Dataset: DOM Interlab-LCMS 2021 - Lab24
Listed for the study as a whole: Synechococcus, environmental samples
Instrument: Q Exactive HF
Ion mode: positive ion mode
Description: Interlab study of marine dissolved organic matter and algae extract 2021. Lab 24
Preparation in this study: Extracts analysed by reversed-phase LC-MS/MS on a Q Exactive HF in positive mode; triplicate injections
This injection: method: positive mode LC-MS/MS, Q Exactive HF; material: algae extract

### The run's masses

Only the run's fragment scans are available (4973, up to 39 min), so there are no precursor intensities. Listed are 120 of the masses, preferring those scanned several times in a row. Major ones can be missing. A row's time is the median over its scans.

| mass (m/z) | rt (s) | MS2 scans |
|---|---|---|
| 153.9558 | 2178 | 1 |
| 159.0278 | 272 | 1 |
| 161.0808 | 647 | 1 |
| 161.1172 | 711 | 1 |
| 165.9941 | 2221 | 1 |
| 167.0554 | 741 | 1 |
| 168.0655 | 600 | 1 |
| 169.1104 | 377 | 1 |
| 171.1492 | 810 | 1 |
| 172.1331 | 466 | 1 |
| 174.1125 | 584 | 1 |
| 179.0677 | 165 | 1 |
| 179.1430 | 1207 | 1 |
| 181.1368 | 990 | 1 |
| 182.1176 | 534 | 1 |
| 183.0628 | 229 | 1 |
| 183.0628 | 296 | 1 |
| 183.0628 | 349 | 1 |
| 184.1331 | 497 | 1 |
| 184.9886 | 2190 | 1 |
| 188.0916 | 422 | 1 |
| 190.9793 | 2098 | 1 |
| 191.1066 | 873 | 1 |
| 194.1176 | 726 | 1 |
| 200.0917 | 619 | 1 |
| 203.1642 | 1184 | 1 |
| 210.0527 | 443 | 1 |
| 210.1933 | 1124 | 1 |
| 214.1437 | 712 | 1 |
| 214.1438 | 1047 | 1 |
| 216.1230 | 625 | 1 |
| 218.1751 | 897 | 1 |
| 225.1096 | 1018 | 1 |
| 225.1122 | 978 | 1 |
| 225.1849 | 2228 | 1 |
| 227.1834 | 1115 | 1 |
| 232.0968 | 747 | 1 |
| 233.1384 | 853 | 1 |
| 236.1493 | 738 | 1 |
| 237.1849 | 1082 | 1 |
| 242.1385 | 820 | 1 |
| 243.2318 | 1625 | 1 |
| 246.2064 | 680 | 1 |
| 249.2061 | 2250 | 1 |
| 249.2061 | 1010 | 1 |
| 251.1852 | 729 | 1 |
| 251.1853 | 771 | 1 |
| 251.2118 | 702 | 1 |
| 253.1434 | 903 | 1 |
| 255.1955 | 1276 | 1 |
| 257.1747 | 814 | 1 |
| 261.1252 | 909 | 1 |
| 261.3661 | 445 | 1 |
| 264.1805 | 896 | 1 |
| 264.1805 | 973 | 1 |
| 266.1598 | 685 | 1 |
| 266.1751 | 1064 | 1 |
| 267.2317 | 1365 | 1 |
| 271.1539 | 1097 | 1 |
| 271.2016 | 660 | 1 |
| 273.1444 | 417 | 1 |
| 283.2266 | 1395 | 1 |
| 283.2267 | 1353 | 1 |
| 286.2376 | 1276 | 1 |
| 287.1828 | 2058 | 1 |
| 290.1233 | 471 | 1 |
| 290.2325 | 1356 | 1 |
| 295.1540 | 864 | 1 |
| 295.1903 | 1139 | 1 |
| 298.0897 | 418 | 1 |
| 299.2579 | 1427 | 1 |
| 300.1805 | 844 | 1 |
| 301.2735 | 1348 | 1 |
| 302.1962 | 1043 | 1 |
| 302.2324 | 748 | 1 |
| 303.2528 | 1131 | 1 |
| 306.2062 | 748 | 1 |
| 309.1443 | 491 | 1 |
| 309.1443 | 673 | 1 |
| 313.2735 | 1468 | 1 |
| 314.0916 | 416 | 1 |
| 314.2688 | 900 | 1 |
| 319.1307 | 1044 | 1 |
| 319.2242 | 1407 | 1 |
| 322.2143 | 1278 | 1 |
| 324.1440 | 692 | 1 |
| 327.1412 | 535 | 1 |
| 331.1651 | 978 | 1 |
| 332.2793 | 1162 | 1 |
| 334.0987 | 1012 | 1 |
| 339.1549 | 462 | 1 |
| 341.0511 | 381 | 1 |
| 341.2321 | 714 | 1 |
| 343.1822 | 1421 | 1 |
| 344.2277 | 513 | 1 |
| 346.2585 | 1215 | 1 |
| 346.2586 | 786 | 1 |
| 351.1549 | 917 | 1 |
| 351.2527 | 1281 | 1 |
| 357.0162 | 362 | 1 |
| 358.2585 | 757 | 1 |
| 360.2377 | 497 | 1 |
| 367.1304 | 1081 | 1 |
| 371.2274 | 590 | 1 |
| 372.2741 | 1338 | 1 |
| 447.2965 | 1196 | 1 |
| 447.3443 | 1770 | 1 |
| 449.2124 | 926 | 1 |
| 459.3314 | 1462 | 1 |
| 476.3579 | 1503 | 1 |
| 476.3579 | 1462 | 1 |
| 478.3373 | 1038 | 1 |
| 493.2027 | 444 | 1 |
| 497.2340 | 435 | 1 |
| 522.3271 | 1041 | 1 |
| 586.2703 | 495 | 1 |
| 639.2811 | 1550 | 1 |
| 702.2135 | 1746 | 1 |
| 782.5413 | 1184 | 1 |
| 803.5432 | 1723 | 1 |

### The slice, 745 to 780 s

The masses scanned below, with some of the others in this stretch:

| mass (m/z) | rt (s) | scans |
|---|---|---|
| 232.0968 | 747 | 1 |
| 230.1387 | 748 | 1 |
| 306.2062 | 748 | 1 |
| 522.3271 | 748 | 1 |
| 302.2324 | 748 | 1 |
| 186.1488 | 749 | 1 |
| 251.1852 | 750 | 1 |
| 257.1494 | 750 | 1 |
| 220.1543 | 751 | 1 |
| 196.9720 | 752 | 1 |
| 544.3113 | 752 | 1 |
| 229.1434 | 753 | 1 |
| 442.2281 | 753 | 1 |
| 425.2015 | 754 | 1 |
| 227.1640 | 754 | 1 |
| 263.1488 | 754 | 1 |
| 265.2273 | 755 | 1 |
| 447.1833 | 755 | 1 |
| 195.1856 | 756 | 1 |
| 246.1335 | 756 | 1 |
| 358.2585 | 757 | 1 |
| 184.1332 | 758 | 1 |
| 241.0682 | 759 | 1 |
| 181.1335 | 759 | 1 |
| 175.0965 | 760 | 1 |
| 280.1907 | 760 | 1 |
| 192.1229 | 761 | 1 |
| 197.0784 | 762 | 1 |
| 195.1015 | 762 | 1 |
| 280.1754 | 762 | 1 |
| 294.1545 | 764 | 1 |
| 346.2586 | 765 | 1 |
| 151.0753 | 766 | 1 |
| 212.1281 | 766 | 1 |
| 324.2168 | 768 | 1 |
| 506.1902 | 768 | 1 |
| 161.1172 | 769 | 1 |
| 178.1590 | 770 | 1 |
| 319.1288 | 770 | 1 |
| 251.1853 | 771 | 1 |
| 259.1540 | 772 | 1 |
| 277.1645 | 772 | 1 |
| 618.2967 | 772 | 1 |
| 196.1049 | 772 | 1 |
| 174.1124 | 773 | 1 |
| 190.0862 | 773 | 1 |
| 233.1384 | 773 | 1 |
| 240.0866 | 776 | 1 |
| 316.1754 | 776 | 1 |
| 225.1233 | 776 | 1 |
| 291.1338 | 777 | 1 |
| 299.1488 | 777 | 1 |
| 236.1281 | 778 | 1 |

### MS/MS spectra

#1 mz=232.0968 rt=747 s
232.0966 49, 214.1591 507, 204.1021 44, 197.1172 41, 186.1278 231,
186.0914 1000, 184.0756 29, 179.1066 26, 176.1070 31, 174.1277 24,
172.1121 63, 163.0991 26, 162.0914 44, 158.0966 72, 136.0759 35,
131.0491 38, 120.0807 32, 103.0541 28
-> Ion C13H14NO3+, likely [M+H]+ of C13H13NO3; structure open.
Peak formulas, by exact mass:
  158.0966 C11H12N+ (C2H2O3 lost)
  162.0914 C10H12NO+ (C3H2O2 lost)
  186.0914 C12H12NO+ (CH2O2 lost)
  204.1021 C12H14NO2+ (CO lost)
  232.0966 C13H14NO3+ precursor

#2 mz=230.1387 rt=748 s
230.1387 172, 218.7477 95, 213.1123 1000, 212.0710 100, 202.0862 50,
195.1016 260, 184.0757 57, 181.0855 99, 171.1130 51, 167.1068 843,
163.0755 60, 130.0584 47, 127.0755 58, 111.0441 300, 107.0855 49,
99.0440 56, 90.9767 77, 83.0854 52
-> Ion formula C11H20NO4+; adduct and structure open.
Peak formulas, by exact mass:
  83.0854 C6H11+
  99.0440 C5H7O2+
  107.0855 C8H11+
  111.0441 C6H7O2+
  127.0755 C7H11O2+
  163.0755 C10H11O2+
  167.1068 C10H15O2+ (CH5NO2 lost)
  181.0855 C10H13O3+
  195.1016 C11H15O3+ (H2O + NH3 lost)
  213.1123 C11H17O4+ (NH3 lost)
  230.1387 C11H20NO4+ precursor

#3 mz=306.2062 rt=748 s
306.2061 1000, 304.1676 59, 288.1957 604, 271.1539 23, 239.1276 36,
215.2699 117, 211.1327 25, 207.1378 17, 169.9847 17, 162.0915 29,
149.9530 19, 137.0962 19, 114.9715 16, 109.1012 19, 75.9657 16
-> Ion C18H28NO3+, likely [M+H]+ of C18H27NO3; structure open.
Peak formulas, by exact mass:
  162.0915 C10H12NO+
  211.1327 C12H19O3+ (C6H9N lost)
  288.1957 C18H26NO2+ (H2O lost)
  306.2061 C18H28NO3+ precursor

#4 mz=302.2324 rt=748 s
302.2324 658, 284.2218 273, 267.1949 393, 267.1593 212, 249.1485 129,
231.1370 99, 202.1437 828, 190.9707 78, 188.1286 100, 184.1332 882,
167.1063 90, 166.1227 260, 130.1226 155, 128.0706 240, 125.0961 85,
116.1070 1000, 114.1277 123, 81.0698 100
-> Ion formula C16H32NO4+; adduct and structure open.
Peak formulas, by exact mass:
  81.0698 C6H9+
  114.1277 C7H16N+
  116.1070 C6H14NO+
  125.0961 C8H13O+
  128.0706 C6H10NO2+
  130.1226 C7H16NO+
  166.1227 C10H16NO+
  184.1332 C10H18NO2+
  188.1286 C9H18NO3+
  202.1437 C10H20NO3+
  267.1949 C16H27O3+ (H2O + NH3 lost)
  284.2218 C16H30NO3+ (H2O lost)
  302.2324 C16H32NO4+ precursor

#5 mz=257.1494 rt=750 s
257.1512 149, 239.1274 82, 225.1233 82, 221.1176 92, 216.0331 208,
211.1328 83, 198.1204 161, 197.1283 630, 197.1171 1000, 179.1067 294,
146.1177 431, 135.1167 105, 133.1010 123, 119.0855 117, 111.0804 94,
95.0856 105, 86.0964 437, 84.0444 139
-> Best ion formula, uncertain: C12H21N2O4+. The call may need more than this one scan.
Peak formulas, by exact mass:
  84.0444 C4H6NO+
  86.0964 C5H12N+
  95.0856 C7H11+
  111.0804 C7H11O+
  119.0855 C9H11+
  133.1010 C10H13+
  135.1167 C10H15+
  146.1177 C7H16NO2+
  179.1067 C11H15O2+ (CH6N2O2 lost)
  197.1171 C11H17O3+ (CH4N2O lost)
  197.1283 C10H17N2O2+ (C2H4O2 lost)
  225.1233 C11H17N2O3+ (CH4O lost)
  257.1512 C12H21N2O4+ precursor

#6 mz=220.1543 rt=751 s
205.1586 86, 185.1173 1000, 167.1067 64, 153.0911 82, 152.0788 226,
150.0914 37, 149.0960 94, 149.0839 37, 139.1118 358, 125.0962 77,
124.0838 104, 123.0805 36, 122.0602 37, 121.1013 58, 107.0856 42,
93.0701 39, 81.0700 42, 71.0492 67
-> Ion C10H22NO4+, likely [M+NH4]+ of C10H18O4; structure open.
Peak formulas, by exact mass:
  71.0492 C4H7O+
  81.0700 C6H9+
  107.0856 C8H11+
  125.0962 C8H13O+
  139.1118 C9H15O+
  149.0960 C10H13O+
  153.0911 C9H13O2+
  167.1067 C10H15O2+ (2 H2O + NH3 lost)
  185.1173 C10H17O3+ (H2O + NH3 lost)

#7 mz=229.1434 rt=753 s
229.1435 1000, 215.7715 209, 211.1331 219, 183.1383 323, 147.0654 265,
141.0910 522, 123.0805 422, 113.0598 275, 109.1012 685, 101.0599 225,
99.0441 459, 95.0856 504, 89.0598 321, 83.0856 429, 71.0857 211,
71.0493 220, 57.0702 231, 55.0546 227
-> Ion C12H21O4+, likely [M+H]+ of C12H20O4; structure open.
Peak formulas, by exact mass:
  55.0546 C4H7+
  57.0702 C4H9+
  71.0493 C4H7O+
  71.0857 C5H11+
  83.0856 C6H11+
  89.0598 C4H9O2+
  95.0856 C7H11+
  99.0441 C5H7O2+
  101.0599 C5H9O2+
  109.1012 C8H13+
  113.0598 C6H9O2+
  123.0805 C8H11O+
  141.0910 C8H13O2+ (C4H8O2 lost)
  147.0654 C6H11O4+ (C6H10 lost)
  183.1383 C11H19O2+ (CH2O2 lost)
  211.1331 C12H19O3+ (H2O lost)
  229.1435 C12H21O4+ precursor

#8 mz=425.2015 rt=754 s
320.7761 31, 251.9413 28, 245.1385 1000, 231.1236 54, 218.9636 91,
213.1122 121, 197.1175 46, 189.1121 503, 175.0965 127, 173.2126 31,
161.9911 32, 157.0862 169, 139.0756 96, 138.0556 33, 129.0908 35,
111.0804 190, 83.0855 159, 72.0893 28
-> Tentatively the lipid MGMG 9:1;O2 (C18H32O11, [M+H]+).
Peak formulas, by exact mass:
  83.0855 C6H11+
  111.0804 C7H11O+
  139.0756 C8H11O2+
  157.0862 C8H13O3+
  175.0965 C8H15O4+
  189.1121 C9H17O4+
  197.1175 C11H17O3+
  213.1122 C11H17O4+
  231.1236 C11H19O5+
  245.1385 C12H21O5+

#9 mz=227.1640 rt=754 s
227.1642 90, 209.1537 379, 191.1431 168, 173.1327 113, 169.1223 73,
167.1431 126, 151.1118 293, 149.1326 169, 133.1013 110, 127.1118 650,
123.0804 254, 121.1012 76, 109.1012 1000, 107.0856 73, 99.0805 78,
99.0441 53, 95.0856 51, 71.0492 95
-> Ion C13H23O3+, likely [M+H]+ of C13H22O3; structure open.
Candidates for C13H22O3 [M+H]+, with the chance of each:
  6,6-dimethyl-2,5,10-undecanetrione, CC(=O)CCCC(C)(C)C(=O)CCC(C)=O, p=0.16
  other, p=0.84
Peak formulas, by exact mass:
  71.0492 C4H7O+
  95.0856 C7H11+
  99.0441 C5H7O2+
  99.0805 C6H11O+
  107.0856 C8H11+
  109.1012 C8H13+
  123.0804 C8H11O+
  127.1118 C8H15O+
  133.1013 C10H13+
  149.1326 C11H17+ (C2H6O3 lost)
  151.1118 C10H15O+ (C3H8O2 lost)
  167.1431 C11H19O+ (C2H4O2 lost)
  169.1223 C10H17O2+ (C3H6O lost)
  173.1327 C13H17+ (3 H2O lost)
  191.1431 C13H19O+ (2 H2O lost)
  209.1537 C13H21O2+ (H2O lost)
  227.1642 C13H23O3+ precursor

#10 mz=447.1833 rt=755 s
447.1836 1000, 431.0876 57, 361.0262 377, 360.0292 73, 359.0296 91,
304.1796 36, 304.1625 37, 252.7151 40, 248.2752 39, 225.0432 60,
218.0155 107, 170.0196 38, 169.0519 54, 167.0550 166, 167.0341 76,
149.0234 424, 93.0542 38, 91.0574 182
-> Appears at about the same time as scan 8, and the two masses fit one molecule, C18H32O11, as [M+H]+ there and [M+Na]+ here. So this ion is probably C18H32NaO11+.

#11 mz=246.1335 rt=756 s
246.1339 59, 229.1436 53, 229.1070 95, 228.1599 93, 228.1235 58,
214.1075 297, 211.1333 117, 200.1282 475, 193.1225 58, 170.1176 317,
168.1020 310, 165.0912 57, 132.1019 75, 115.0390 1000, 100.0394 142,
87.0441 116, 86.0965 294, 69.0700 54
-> Ion formula C11H20NO5+; adduct and structure open. Likely class: Carboxylic acids and derivatives.
Peak formulas, by exact mass:
  69.0700 C5H9+
  86.0965 C5H12N+
  87.0441 C4H7O2+
  100.0394 C4H6NO2+
  115.0390 C5H7O3+
  132.1019 C6H14NO2+
  165.0912 C10H13O2+
  168.1020 C9H14NO2+ (C2H6O3 lost)
  170.1176 C9H16NO2+ (C2H4O3 lost)
  200.1282 C10H18NO3+ (CH2O2 lost)
  214.1075 C10H16NO4+ (CH4O lost)
  228.1235 C11H18NO4+ (H2O lost)
  229.1070 C11H17O5+ (NH3 lost)
  246.1339 C11H20NO5+ precursor

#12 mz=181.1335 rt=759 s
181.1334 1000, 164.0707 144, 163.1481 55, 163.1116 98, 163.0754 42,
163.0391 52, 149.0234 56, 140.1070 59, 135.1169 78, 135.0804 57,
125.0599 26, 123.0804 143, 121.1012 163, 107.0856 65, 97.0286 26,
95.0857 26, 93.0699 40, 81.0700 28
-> Best ion formula, uncertain: C10H17N2O+.
Peak formulas, by exact mass:
  81.0700 C6H9+
  93.0699 C7H9+ (C3H8N2O lost)
  95.0857 C7H11+ (C3H6N2O lost)
  107.0856 C8H11+ (C2H6N2O lost)
  123.0804 C8H11O+ (C2H6N2 lost)
  135.0804 C9H11O+ (CH6N2 lost)
  140.1070 C8H14NO+ (C2H3N lost)
  181.1334 C10H17N2O+ precursor

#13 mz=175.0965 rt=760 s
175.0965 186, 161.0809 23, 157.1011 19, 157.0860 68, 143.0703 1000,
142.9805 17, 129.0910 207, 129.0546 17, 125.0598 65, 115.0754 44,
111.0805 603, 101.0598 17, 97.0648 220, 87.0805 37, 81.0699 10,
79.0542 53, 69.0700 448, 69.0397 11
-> Ion formula C8H15O4+; adduct and structure open.
Peak formulas, by exact mass:
  69.0700 C5H9+
  79.0542 C6H7+
  97.0648 C6H9O+ (C2H6O3 lost)
  111.0805 C7H11O+ (CH2O2 + H2O lost)
  115.0754 C6H11O2+ (C2H4O2 lost)
  125.0598 C7H9O2+
  129.0910 C7H13O2+ (CH2O2 lost)
  143.0703 C7H11O3+ (CH4O lost)
  157.0860 C8H13O3+ (H2O lost)
  175.0965 C8H15O4+ precursor

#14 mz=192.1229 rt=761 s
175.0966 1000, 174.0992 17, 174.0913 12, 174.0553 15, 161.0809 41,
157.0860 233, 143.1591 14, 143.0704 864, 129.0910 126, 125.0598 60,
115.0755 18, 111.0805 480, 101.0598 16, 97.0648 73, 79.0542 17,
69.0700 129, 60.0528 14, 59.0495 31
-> Ion formula C8H18NO4+; adduct and structure open.
Peak formulas, by exact mass:
  69.0700 C5H9+
  97.0648 C6H9O+
  111.0805 C7H11O+
  125.0598 C7H9O2+
  129.0910 C7H13O2+ (CH5NO2 lost)
  143.0704 C7H11O3+
  157.0860 C8H13O3+ (H2O + NH3 lost)
  161.0809 C7H13O4+ (CH5N lost)
  175.0966 C8H15O4+ (NH3 lost)

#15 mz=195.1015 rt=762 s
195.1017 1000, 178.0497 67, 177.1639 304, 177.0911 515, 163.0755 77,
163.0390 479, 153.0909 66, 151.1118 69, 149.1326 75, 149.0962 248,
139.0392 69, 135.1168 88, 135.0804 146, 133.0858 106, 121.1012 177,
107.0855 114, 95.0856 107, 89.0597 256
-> Ion formula C11H15O3+; adduct and structure open.
Peak formulas, by exact mass:
  95.0856 C7H11+
  107.0855 C8H11+ (C3H4O3 lost)
  135.0804 C9H11O+ (C2H4O2 lost)
  139.0392 C7H7O3+ (C4H8 lost)
  149.0962 C10H13O+ (CH2O2 lost)
  151.1118 C10H15O+ (CO2 lost)
  153.0909 C9H13O2+ (C2H2O lost)
  163.0755 C10H11O2+ (CH4O lost)
  177.0911 C11H13O2+ (H2O lost)
  195.1017 C11H15O3+ precursor

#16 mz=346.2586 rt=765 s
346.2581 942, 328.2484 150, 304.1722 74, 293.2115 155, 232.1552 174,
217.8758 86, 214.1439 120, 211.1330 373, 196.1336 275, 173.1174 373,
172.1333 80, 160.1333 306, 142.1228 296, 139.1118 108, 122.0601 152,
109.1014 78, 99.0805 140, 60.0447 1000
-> Neutral losses: H2O to 328.2484. Ranked ion formulas (unconfirmed): C18H36NO5+, score 0.90. If right, neutral C18H35NO5, [M+H]+. Under C18H36NO5+: fragment formulas: 328.2484 C18H34NO4+, 293.2115 C18H29O3+, 232.1552 C11H22NO4+, 214.1439 C11H20NO3+, 173.1174 C9H17O3+, 172.1333 C9H18NO2+, 160.1333 C8H18NO2+, 142.1228 C8H16NO+, 139.1118 C9H15O+, 122.0601 C7H8NO+, 109.1014 C8H13+, 99.0805 C6H11O+, 60.0447 C2H6NO+.

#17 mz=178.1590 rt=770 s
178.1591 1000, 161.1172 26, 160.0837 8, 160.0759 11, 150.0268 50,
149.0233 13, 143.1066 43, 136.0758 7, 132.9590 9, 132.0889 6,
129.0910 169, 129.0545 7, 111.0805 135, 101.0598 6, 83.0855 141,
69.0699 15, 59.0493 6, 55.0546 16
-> Small ions: 83.0855 C6H11+, 69.0699 C5H9+, 55.0546 C4H7+.

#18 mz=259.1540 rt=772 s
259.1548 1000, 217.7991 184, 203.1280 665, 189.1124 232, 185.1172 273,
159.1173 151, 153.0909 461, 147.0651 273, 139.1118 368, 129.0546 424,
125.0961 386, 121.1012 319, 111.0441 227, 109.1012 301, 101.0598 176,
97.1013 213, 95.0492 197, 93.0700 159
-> Ion formula C13H23O5+; adduct and structure open.
Peak formulas, by exact mass:
  93.0700 C7H9+
  95.0492 C6H7O+
  97.1013 C7H13+
  101.0598 C5H9O2+
  109.1012 C8H13+
  111.0441 C6H7O2+
  125.0961 C8H13O+
  129.0546 C6H9O3+
  139.1118 C9H15O+
  147.0651 C6H11O4+
  153.0909 C9H13O2+
  159.1173 C12H15+
  185.1172 C10H17O3+ (C3H6O2 lost)
  189.1124 C9H17O4+ (C4H6O lost)
  203.1280 C10H19O4+ (C3H4O lost)
  259.1548 C13H23O5+ precursor

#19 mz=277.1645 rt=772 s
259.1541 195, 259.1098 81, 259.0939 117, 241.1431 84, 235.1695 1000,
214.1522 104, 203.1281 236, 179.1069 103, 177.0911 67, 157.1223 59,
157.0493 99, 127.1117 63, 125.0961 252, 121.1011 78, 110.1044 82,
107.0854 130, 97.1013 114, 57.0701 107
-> Ion formula C13H25O6+; adduct and structure open. Another ion of the same compound would help confirm this.

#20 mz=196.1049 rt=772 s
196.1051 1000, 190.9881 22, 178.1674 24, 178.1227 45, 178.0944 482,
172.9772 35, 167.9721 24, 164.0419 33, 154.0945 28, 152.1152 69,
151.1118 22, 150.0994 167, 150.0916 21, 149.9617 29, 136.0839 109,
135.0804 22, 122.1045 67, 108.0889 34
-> Ion formula C11H15O3+; adduct and structure open. What was isolated is the M+1 isotope of that ion.

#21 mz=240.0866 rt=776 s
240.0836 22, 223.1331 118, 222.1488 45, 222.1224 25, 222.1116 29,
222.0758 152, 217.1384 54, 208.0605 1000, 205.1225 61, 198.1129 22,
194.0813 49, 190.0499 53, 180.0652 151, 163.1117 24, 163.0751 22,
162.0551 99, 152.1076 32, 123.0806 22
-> Ion C11H14NO5+, likely [M+H]+ of C11H13NO5; structure open.
Peak formulas, by exact mass:
  162.0551 C9H8NO2+ (C2H6O3 lost)
  180.0652 C9H10NO3+ (C2H4O2 lost)
  190.0499 C10H8NO3+
  194.0813 C10H12NO3+ (CH2O2 lost)
  208.0605 C10H10NO4+ (CH4O lost)
  222.0758 C11H12NO4+ (H2O lost)

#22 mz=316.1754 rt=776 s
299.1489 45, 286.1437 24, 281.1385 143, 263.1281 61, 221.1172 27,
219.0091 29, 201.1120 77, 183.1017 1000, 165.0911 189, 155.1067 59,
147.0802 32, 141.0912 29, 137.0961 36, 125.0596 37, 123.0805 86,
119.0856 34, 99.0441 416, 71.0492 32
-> Ion C15H26NO6+, likely [M+NH4]+ of C15H22O6; structure open.
Peak formulas, by exact mass:
  99.0441 C5H7O2+
  123.0805 C8H11O+
  155.1067 C9H15O2+
  165.0911 C10H13O2+
  183.1017 C10H15O3+
  201.1120 C10H17O4+
  263.1281 C15H19O4+ (2 H2O + NH3 lost)
  281.1385 C15H21O5+ (H2O + NH3 lost)
  299.1489 C15H23O6+ (NH3 lost)

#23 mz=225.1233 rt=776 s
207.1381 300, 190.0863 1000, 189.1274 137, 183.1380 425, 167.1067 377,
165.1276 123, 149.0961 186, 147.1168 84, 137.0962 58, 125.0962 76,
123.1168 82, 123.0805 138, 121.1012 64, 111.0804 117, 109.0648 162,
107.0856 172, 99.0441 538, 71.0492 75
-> Ion formula C11H17N2O3+; adduct and structure open. Another ion of the same compound would help confirm this.
Peak formulas, by exact mass:
  71.0492 C4H7O+
  99.0441 C5H7O2+
  107.0856 C8H11+
  109.0648 C7H9O+
  111.0804 C7H11O+
  123.0805 C8H11O+
  123.1168 C9H15+
  125.0962 C8H13O+
  137.0962 C9H13O+ (C2H4N2O2 lost)
  149.0961 C10H13O+ (CH4N2O2 lost)
  167.1067 C10H15O2+ (CH2N2O lost)
  190.0863 C11H12NO2+ (H2O + NH3 lost)

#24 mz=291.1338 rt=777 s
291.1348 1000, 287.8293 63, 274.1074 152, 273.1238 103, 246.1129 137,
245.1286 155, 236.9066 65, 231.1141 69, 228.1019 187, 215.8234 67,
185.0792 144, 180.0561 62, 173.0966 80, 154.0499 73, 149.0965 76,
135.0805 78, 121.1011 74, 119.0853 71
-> Ion formula C15H19N2O4+; adduct and structure open.
Candidates for C15H18N2O4 [M+H]+, with the chance of each:
  3-[7-(2,5-dioxopyrrol-3-yl)heptyl]pyrrole-2,5-dione, O=C1C=C(CCCCCCCC2=CC(=O)NC2=O)C(=O)N1, p=0.17
  other, p=0.83
Peak formulas, by exact mass:
  119.0853 C9H11+
  135.0805 C9H11O+
  149.0965 C10H13O+
  154.0499 C7H8NO3+
  173.0966 C12H13O+
  180.0561 C13H8O+•
  228.1019 C14H14NO2+ (CH5NO2 lost)
  245.1286 C14H17N2O2+ (CH2O2 lost)
  246.1129 C14H16NO3+ (CH3NO lost)
  273.1238 C15H17N2O3+ (H2O lost)
  274.1074 C15H16NO4+ (NH3 lost)
  291.1348 C15H19N2O4+ precursor

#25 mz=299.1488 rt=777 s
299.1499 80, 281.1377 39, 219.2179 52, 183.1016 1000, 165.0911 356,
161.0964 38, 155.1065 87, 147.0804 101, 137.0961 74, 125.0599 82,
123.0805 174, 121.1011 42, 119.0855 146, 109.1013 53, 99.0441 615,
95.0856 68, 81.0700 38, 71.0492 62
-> Elutes with scan 22, and the two masses fit one molecule, C15H22O6, as [M+NH4]+ there and [M+H]+ here. The ion is then C15H23O6+.
Peak formulas, by exact mass:
  71.0492 C4H7O+
  95.0856 C7H11+
  99.0441 C5H7O2+
  109.1013 C8H13+
  119.0855 C9H11+
  123.0805 C8H11O+
  125.0599 C7H9O2+
  137.0961 C9H13O+
  147.0804 C10H11O+
  155.1065 C9H15O2+
  165.0911 C10H13O2+
  183.1016 C10H15O3+
  299.1499 C15H23O6+ precursor

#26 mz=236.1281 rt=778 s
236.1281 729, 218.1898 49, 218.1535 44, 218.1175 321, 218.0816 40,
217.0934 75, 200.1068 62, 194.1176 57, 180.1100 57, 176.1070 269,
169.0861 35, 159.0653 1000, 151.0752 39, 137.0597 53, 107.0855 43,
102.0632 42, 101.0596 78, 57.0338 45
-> Ion formula C13H18NO3+; adduct and structure open. Another ion of the same compound would help confirm this.

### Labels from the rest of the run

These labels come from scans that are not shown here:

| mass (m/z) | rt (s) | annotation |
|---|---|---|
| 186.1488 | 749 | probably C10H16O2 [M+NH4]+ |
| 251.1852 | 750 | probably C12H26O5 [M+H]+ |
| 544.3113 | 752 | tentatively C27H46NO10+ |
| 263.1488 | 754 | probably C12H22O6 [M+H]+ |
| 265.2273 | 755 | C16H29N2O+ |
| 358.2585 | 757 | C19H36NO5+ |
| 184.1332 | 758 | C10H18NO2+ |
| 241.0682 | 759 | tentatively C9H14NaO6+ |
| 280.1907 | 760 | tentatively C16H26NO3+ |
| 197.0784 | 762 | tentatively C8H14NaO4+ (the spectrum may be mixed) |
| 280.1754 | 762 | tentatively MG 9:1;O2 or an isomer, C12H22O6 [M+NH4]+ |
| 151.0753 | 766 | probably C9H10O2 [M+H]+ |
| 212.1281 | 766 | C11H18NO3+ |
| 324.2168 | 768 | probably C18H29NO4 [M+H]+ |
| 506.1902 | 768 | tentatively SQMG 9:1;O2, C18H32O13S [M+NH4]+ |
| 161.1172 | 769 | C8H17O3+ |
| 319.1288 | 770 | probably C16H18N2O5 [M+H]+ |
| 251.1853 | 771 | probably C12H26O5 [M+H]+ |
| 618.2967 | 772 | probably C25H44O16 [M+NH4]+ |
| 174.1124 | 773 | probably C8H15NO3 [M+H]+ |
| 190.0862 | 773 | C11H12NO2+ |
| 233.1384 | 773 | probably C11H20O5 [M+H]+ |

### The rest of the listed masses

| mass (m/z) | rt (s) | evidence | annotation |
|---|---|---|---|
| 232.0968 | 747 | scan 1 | probably C13H13NO3 [M+H]+ |
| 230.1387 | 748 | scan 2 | C11H20NO4+ |
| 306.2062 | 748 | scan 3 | probably C18H27NO3 [M+H]+ |
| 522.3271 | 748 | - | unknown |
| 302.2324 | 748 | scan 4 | C16H32NO4+ |
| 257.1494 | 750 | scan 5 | tentatively C12H21N2O4+ |
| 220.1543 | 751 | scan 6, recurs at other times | probably C10H18O4 [M+NH4]+ (perhaps background, or a peak's tail) |
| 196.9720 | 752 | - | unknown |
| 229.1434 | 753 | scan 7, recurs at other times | probably C12H20O4 [M+H]+ (perhaps background, or a peak's tail) |
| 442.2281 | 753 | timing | probably [M+NH4]+ of the molecule that gives 425.2015 (tentatively MGMG 9:1;O2) |
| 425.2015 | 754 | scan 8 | tentatively MGMG 9:1;O2, C18H32O11 [M+H]+ |
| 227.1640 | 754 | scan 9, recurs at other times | probably C13H22O3 [M+H]+ (perhaps background, or a peak's tail) |
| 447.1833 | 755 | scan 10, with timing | probably [M+Na]+ of the molecule that gives 425.2015 (tentatively MGMG 9:1;O2) |
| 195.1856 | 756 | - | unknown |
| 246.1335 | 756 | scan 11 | C11H20NO5+ |
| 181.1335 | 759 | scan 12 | tentatively C10H17N2O+ |
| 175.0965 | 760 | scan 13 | C8H15O4+ |
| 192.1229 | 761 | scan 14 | C8H18NO4+ |
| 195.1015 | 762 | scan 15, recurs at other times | C11H15O3+ (perhaps background, or a peak's tail) |
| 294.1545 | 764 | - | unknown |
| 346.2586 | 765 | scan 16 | unknown |
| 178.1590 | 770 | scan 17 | unknown |
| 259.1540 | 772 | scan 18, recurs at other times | C13H23O5+ (perhaps background, or a peak's tail) |
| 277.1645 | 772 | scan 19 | probably C13H25O6+ |
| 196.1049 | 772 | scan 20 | perhaps an isotope peak of C11H15O3+ |
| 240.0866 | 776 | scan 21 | probably C11H13NO5 [M+H]+ |
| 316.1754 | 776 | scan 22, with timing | probably [M+NH4]+ of the molecule that gives 299.1488 (C15H22O6) |
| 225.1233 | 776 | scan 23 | probably C11H17N2O3+ |
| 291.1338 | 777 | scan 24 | C15H19N2O4+ |
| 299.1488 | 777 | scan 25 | probably C15H22O6 [M+H]+ |
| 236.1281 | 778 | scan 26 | probably C13H18NO3+ |

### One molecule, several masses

- At 754 s, 3 masses probably come from one molecule, tentatively MGMG 9:1;O2 (C18H32O11): 425.2015 [M+H]+, 447.1833 [M+Na]+ and 442.2281 [M+NH4]+.
- At 777 s, 2 masses probably come from one molecule, C15H22O6: 299.1488 [M+H]+ and 316.1754 [M+NH4]+.